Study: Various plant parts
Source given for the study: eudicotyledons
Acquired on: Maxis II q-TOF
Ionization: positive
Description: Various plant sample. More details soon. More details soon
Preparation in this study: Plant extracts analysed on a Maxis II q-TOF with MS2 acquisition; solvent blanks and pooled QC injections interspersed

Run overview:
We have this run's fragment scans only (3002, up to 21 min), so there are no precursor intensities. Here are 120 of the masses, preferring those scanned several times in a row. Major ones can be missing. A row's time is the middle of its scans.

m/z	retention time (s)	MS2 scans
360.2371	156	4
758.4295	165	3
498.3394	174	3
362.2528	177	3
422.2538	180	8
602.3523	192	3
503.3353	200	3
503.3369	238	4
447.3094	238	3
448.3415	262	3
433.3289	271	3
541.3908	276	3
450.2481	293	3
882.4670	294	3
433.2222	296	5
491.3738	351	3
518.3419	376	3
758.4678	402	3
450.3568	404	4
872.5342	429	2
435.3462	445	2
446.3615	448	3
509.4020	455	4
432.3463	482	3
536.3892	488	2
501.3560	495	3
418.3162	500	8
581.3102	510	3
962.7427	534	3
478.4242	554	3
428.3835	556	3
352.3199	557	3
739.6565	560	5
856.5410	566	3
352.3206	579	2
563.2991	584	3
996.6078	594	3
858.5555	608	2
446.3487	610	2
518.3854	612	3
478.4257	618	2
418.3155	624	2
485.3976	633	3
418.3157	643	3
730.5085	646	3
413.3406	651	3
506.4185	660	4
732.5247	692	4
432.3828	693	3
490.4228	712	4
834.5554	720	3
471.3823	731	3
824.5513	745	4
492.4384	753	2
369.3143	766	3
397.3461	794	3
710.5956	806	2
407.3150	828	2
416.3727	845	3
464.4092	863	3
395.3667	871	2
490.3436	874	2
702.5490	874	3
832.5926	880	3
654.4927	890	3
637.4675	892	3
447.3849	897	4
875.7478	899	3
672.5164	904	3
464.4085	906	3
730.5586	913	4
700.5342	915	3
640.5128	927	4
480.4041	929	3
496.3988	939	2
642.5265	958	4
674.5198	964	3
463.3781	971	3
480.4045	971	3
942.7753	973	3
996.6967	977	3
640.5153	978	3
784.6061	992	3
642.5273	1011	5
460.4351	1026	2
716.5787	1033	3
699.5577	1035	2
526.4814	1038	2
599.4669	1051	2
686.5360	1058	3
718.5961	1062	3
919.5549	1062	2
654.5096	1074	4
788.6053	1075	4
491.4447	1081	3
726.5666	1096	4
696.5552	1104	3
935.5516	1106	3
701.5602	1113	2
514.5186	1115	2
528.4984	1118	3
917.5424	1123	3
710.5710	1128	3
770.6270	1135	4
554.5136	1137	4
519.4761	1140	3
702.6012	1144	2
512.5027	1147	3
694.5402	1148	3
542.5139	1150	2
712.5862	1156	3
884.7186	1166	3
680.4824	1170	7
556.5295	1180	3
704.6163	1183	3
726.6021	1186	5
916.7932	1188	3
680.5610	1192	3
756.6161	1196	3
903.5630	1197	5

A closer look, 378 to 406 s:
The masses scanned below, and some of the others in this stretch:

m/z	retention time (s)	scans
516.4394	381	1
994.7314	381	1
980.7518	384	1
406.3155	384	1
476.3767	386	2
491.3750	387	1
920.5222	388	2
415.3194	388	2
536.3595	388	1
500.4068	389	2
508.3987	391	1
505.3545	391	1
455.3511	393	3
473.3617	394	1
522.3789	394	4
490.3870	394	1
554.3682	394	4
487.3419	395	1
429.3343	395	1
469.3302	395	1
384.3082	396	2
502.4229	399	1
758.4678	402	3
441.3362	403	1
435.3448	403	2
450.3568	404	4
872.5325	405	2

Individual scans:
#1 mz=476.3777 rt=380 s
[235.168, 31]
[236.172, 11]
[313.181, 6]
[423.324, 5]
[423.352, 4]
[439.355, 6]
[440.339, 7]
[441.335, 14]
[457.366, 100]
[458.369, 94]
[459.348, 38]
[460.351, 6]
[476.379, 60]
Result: Neutral losses: NH3 to 459.348, H2O to 458.369.

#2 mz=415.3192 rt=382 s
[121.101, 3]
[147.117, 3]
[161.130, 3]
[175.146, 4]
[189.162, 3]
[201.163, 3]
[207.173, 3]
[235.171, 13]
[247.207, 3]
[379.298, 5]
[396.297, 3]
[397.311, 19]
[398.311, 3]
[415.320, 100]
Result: Ion formula probably C27H43O3+. (p = 0.60).
Annotated peaks:
415.320: C27H43O3+ precursor
397.311: C27H41O2+ loss of H2O
379.298: C27H39O+ loss of 2 H2O
247.207: C17H27O+ loss of C10H16O2
235.171: C15H23O2+ loss of C12H20O
207.173: C14H23O+
201.163: C15H21+
189.162: C14H21+

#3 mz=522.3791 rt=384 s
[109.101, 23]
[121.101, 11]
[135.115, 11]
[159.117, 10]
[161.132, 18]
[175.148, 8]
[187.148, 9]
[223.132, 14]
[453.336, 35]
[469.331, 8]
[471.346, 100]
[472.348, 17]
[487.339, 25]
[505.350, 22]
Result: Ion C30H52NO6+, likely [M+NH4]+ of C30H48O6; structure open.

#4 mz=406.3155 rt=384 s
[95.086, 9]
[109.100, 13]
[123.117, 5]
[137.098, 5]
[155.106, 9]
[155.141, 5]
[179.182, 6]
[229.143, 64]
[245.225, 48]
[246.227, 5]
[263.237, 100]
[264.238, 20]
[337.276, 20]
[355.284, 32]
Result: Ion C21H44NO6+, likely [M+NH4]+ of C21H40O6; structure open. (p = 0.98).
Annotated peaks:
263.237: C18H31O+
245.225: C18H29+
155.141: C10H19O+
155.106: C9H15O2+
137.098: C9H13O+
109.100: C8H13+
95.086: C7H11+

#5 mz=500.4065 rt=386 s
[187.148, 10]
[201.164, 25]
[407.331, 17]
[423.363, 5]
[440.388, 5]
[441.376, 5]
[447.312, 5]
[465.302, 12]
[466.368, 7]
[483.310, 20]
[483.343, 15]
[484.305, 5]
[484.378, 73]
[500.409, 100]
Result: Ion formula probably C32H54NO3+. This scan alone may not settle the call. (p = 0.75).
Annotated peaks:
500.409: C32H54NO3+ precursor
484.378: C31H50NO3+ loss of CH4
466.368: C31H48NO2+
441.376: C30H49O2+ loss of C2H5NO
440.388: C30H50NO+ loss of C2H4O2
423.363: C30H47O+ loss of C2H7NO2
407.331: C29H43O+
201.164: C15H21+
187.148: C14H19+

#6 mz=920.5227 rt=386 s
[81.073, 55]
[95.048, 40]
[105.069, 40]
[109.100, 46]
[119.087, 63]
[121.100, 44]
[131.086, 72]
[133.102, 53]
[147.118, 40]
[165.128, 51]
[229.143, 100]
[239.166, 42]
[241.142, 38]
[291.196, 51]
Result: Ion formula probably C45H78NO18+. This scan alone may not settle the call. (p = 0.77).
Annotated peaks:
291.196: C18H27O3+
241.142: C13H21O4+
229.143: C12H21O4+
165.128: C11H17O+
131.086: C10H11+
119.087: C9H11+
109.100: C8H13+
105.069: C8H9+
95.048: C6H7O+

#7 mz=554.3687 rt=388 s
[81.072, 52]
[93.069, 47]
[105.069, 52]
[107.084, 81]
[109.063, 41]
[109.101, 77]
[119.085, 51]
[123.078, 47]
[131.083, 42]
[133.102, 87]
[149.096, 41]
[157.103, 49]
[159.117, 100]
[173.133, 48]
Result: Ion C30H52NO8+, likely [M+NH4]+ of C30H48O8; structure open. This scan alone may not settle the call. (p = 0.80).
Annotated peaks:
173.133: C13H17+
149.096: C10H13O+
123.078: C8H11O+
119.085: C9H11+
109.101: C8H13+
109.063: C7H9O+
107.084: C8H11+
105.069: C8H9+
93.069: C7H9+
Chance of each structure for C30H48O8 [M+NH4]+:
Pladienolide B, CCC(O)C(C)C1OC1CC(C)C=CC=C(C)C1OC(=O)CC(O)CCC(C)(O)C(OC(C)=O)C=CC1C 12%
none of these 88%

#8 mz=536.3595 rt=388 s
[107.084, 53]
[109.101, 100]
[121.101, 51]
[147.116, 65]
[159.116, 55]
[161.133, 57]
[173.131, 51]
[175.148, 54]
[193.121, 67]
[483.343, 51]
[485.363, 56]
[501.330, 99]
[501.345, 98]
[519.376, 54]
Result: Ion formula probably C30H50NO7+. This scan alone may not settle the call. (p = 0.76).
Annotated peaks:
193.121: C12H17O2+
173.131: C13H17+
109.101: C8H13+
107.084: C8H11+

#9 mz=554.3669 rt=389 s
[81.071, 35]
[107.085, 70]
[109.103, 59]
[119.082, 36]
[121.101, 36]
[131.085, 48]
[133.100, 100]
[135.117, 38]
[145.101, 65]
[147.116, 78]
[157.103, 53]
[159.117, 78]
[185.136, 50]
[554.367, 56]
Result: Ion formula C30H52NO8+; adduct and structure open. This scan alone may not settle the call. (p = 0.92).
Annotated peaks:
554.367: C30H52NO8+ precursor
145.101: C11H13+
131.085: C10H11+
109.103: C8H13+
107.085: C8H11+
81.071: C6H9+

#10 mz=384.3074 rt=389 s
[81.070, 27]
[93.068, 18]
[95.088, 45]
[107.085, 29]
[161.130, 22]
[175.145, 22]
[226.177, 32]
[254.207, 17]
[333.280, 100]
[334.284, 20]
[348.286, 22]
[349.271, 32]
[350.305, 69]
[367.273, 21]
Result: Neutral losses: H2O + NH3 to 349.271, 2 H2O to 348.286.

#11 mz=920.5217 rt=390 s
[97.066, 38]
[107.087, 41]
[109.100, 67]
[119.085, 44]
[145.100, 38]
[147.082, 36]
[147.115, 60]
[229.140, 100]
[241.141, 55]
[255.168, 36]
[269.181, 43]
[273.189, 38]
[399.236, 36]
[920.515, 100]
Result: Ion formula probably C45H78NO18+. This scan alone may not settle the call. (p = 0.77).
Annotated peaks:
920.515: C45H78NO18+ precursor
241.141: C13H21O4+
147.082: C10H11O+
145.100: C11H13+
119.085: C9H11+
109.100: C8H13+
107.087: C8H11+
97.066: C6H9O+

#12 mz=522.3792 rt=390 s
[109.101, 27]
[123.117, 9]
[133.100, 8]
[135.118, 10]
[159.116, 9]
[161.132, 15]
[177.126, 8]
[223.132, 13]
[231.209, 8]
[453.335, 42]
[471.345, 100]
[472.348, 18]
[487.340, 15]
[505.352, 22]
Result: Ion C30H52NO6+, likely [M+NH4]+ of C30H48O6; structure open.

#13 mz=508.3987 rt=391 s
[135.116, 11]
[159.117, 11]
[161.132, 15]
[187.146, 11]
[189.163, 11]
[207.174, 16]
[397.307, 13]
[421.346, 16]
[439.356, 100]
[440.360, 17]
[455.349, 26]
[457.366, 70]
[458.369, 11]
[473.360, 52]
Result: Ion C30H54NO5+, likely [M+NH4]+ of C30H50O5; structure open.

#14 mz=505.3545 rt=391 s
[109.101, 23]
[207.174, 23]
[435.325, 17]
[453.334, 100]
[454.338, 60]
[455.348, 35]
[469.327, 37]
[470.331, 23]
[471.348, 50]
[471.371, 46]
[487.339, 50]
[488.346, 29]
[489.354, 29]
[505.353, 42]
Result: Ion formula probably C30H49O6+.

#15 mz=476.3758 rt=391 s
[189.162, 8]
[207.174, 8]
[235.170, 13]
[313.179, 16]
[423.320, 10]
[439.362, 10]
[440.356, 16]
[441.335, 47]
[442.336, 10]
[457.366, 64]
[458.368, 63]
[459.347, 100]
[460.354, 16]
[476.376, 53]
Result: Ion C29H50NO4+, likely [M+NH4]+ of C29H46O4; structure open. (p = 0.88).
Annotated peaks:
476.376: C29H50NO4+ precursor
459.347: C29H47O4+ loss of NH3
441.335: C29H45O3+ loss of H2O + NH3
440.356: C29H46NO2+ loss of 2 H2O
423.320: C29H43O2+ loss of 2 H2O + NH3
235.170: C15H23O2+
207.174: C14H23O+
189.162: C14H21+

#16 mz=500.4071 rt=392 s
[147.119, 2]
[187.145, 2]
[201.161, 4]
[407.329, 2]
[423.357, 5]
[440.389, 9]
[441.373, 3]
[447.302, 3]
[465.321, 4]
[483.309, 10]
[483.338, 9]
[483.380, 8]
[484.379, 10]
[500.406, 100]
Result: Ion formula probably C32H54NO3+. This scan alone may not settle the call. (p = 0.78).
Annotated peaks:
500.406: C32H54NO3+ precursor
484.379: C31H50NO3+ loss of CH4
483.380: C32H51O3+ loss of NH3
441.373: C30H49O2+ loss of C2H5NO
440.389: C30H50NO+ loss of C2H4O2
423.357: C30H47O+ loss of C2H7NO2
407.329: C29H43O+

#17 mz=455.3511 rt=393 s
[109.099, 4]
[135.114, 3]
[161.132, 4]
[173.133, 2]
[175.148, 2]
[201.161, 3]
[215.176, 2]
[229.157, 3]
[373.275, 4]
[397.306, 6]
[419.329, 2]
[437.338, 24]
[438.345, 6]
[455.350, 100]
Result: Ion C30H47O3+, likely [M+H]+ of C30H46O3; structure open. (p = 0.77).
Annotated peaks:
455.350: C30H47O3+ precursor
437.338: C30H45O2+ loss of H2O
419.329: C30H43O+ loss of 2 H2O
397.306: C27H41O2+ loss of C3H6O
373.275: C24H37O3+ loss of C6H10
229.157: C16H21O+
215.176: C16H23+
201.161: C15H21+
173.133: C13H17+

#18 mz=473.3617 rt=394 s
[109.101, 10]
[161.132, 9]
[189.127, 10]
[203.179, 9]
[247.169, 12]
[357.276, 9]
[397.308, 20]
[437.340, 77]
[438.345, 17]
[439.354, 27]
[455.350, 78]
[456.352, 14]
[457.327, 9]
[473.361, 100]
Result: Ion formula probably C30H49O4+. This scan alone may not settle the call. (p = 0.83).
Annotated peaks:
473.361: C30H49O4+ precursor
457.327: C29H45O4+ loss of CH4
455.350: C30H47O3+ loss of H2O
437.340: C30H45O2+ loss of 2 H2O
397.308: C27H41O2+ loss of C3H8O2
357.276: C24H37O2+ loss of C6H12O2
247.169: C16H23O2+
203.179: C15H23+
189.127: C13H17O+
109.101: C8H13+

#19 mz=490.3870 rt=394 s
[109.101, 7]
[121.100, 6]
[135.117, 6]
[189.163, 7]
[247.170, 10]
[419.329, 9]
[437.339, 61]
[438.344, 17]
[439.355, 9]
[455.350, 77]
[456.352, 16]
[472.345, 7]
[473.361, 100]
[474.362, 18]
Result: Ion C30H52NO4+, likely [M+NH4]+ of C30H48O4; structure open. (p = 0.97).
Annotated peaks:
473.361: C30H49O4+ loss of NH3
455.350: C30H47O3+ loss of H2O + NH3
437.339: C30H45O2+ loss of 2 H2O + NH3
419.329: C30H43O+
247.170: C16H23O2+
189.163: C14H21+
109.101: C8H13+

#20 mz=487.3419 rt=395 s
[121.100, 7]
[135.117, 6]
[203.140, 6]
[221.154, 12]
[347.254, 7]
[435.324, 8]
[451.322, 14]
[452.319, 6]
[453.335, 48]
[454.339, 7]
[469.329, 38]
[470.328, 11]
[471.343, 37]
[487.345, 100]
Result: Ion formula C30H47O5+; adduct and structure open.

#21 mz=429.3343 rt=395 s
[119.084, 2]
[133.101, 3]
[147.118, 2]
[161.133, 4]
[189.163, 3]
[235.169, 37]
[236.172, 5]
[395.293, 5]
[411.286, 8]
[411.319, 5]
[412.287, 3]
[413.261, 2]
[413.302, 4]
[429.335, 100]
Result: Tentative formulas, best first: C23H45N2O5+ 0.14.

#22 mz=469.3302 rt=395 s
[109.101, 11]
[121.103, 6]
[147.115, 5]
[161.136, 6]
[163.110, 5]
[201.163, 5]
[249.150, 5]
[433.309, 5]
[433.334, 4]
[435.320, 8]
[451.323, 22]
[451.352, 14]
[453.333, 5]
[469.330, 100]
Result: Ion formula probably C30H45O4+. (p = 0.81).
Annotated peaks:
469.330: C30H45O4+ precursor
451.323: C30H43O3+ loss of H2O
433.309: C30H41O2+ loss of 2 H2O
249.150: C15H21O3+
201.163: C15H21+
163.110: C11H15O+
109.101: C8H13+

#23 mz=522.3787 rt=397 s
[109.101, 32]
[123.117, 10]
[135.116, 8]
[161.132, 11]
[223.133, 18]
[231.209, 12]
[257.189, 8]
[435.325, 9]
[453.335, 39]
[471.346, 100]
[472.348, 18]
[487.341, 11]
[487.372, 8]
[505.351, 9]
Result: Ion C30H52NO6+, likely [M+NH4]+ of C30H48O6; structure open.

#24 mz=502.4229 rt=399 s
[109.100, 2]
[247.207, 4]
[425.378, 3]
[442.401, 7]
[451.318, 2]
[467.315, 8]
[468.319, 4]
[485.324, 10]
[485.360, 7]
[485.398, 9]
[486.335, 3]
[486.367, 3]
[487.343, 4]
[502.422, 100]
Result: Neutral losses: NH3 to 485.398, C2H4O2 to 442.401.

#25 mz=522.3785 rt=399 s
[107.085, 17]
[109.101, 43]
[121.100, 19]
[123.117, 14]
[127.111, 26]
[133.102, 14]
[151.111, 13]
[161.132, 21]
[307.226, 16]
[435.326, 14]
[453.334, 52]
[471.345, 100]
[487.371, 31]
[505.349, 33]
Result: Ion C30H52NO6+, likely [M+NH4]+ of C30H48O6; structure open. (p = 0.95).
Annotated peaks:
505.349: C30H49O6+ loss of NH3
307.226: C19H31O3+
151.111: C10H15O+
127.111: C8H15O+
109.101: C8H13+
107.085: C8H11+

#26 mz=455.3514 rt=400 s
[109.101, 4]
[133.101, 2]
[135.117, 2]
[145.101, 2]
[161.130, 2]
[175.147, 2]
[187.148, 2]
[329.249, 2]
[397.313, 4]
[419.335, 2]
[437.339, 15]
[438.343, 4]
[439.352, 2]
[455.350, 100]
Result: Ion C30H47O3+, likely [M+H]+ of C30H46O3; structure open. (p = 0.78).
Annotated peaks:
455.350: C30H47O3+ precursor
437.339: C30H45O2+ loss of H2O
419.335: C30H43O+ loss of 2 H2O
397.313: C27H41O2+ loss of C3H6O
329.249: C22H33O2+ loss of C8H14O
187.148: C14H19+
145.101: C11H13+
109.101: C8H13+

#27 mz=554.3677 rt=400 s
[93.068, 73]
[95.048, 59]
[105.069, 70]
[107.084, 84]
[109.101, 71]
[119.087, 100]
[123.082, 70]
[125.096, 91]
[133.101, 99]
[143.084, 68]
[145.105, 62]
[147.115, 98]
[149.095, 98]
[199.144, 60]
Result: Ion formula C30H52NO8+; adduct and structure open. This scan alone may not settle the call. (p = 0.97).
Annotated peaks:
149.095: C10H13O+
143.084: C11H11+
125.096: C8H13O+
123.082: C8H11O+
119.087: C9H11+
109.101: C8H13+
107.084: C8H11+
105.069: C8H9+
95.048: C6H7O+
93.068: C7H9+

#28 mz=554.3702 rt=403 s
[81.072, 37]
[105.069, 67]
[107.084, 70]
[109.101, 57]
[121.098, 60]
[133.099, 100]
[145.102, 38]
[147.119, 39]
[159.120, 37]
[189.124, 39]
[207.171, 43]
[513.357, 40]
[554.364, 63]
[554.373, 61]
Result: Ion C30H52NO8+, likely [M+NH4]+ of C30H48O8; structure open. This scan alone may not settle the call. (p = 0.90).
Annotated peaks:
554.373: C30H52NO8+ precursor
554.364: C30H52NO8+ precursor
145.102: C11H13+
109.101: C8H13+
107.084: C8H11+
105.069: C8H9+
81.072: C6H9+
Chance of each structure for C30H48O8 [M+NH4]+:
Pladienolide B, CCC(O)C(C)C1OC1CC(C)C=CC=C(C)C1OC(=O)CC(O)CCC(C)(O)C(OC(C)=O)C=CC1C 15%
none of these 85%

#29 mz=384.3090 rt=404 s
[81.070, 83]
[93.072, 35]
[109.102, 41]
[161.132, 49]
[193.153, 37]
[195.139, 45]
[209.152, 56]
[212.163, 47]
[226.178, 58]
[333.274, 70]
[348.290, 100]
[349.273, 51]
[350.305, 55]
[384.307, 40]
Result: Ion formula probably C22H42NO4+. (p = 0.81).
Annotated peaks:
384.307: C22H42NO4+ precursor
349.273: C22H37O3+ loss of H2O + NH3
348.290: C22H38NO2+ loss of 2 H2O
226.178: C13H24NO2+ loss of C9H18O2
212.163: C12H22NO2+ loss of C10H20O2
209.152: C13H21O2+ loss of C9H21NO2
195.139: C12H19O2+ loss of C10H23NO2
109.102: C8H13+
81.070: C6H9+

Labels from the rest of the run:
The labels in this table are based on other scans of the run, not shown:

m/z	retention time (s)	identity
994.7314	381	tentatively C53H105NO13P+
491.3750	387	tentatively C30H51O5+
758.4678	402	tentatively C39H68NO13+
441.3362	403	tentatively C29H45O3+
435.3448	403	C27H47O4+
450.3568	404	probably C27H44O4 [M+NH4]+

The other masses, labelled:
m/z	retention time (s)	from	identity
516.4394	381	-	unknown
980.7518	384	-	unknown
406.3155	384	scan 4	probably C21H40O6 [M+NH4]+
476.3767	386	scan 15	probably C29H46O4 [M+NH4]+
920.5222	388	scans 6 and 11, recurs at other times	tentatively C45H78NO18+ (perhaps background, or a peak's tail)
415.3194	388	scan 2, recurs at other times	tentatively C27H43O3+ (perhaps background, or a peak's tail)
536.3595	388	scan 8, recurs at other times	tentatively C30H50NO7+ (perhaps background, or a peak's tail)
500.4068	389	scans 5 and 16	tentatively C32H54NO3+
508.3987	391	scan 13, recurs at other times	probably C30H50O5 [M+NH4]+ (perhaps background, or a peak's tail)
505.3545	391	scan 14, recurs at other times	tentatively C30H49O6+ (perhaps background, or a peak's tail)
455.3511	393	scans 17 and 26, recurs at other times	probably C30H46O3 [M+H]+ (perhaps background, or a peak's tail)
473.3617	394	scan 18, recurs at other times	tentatively C30H49O4+ (perhaps background, or a peak's tail)
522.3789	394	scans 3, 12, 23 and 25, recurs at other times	probably C30H48O6 [M+NH4]+ (perhaps background, or a peak's tail)
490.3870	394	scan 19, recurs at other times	probably C30H48O4 [M+NH4]+ (perhaps background, or a peak's tail)
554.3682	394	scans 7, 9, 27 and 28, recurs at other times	probably C30H48O8 [M+NH4]+ (perhaps background, or a peak's tail)
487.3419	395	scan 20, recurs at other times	probably C30H47O5+ (perhaps background, or a peak's tail)
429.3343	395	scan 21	unknown
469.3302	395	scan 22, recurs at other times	tentatively C30H45O4+ (perhaps background, or a peak's tail)
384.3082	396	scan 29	tentatively C22H42NO4+
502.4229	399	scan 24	unknown
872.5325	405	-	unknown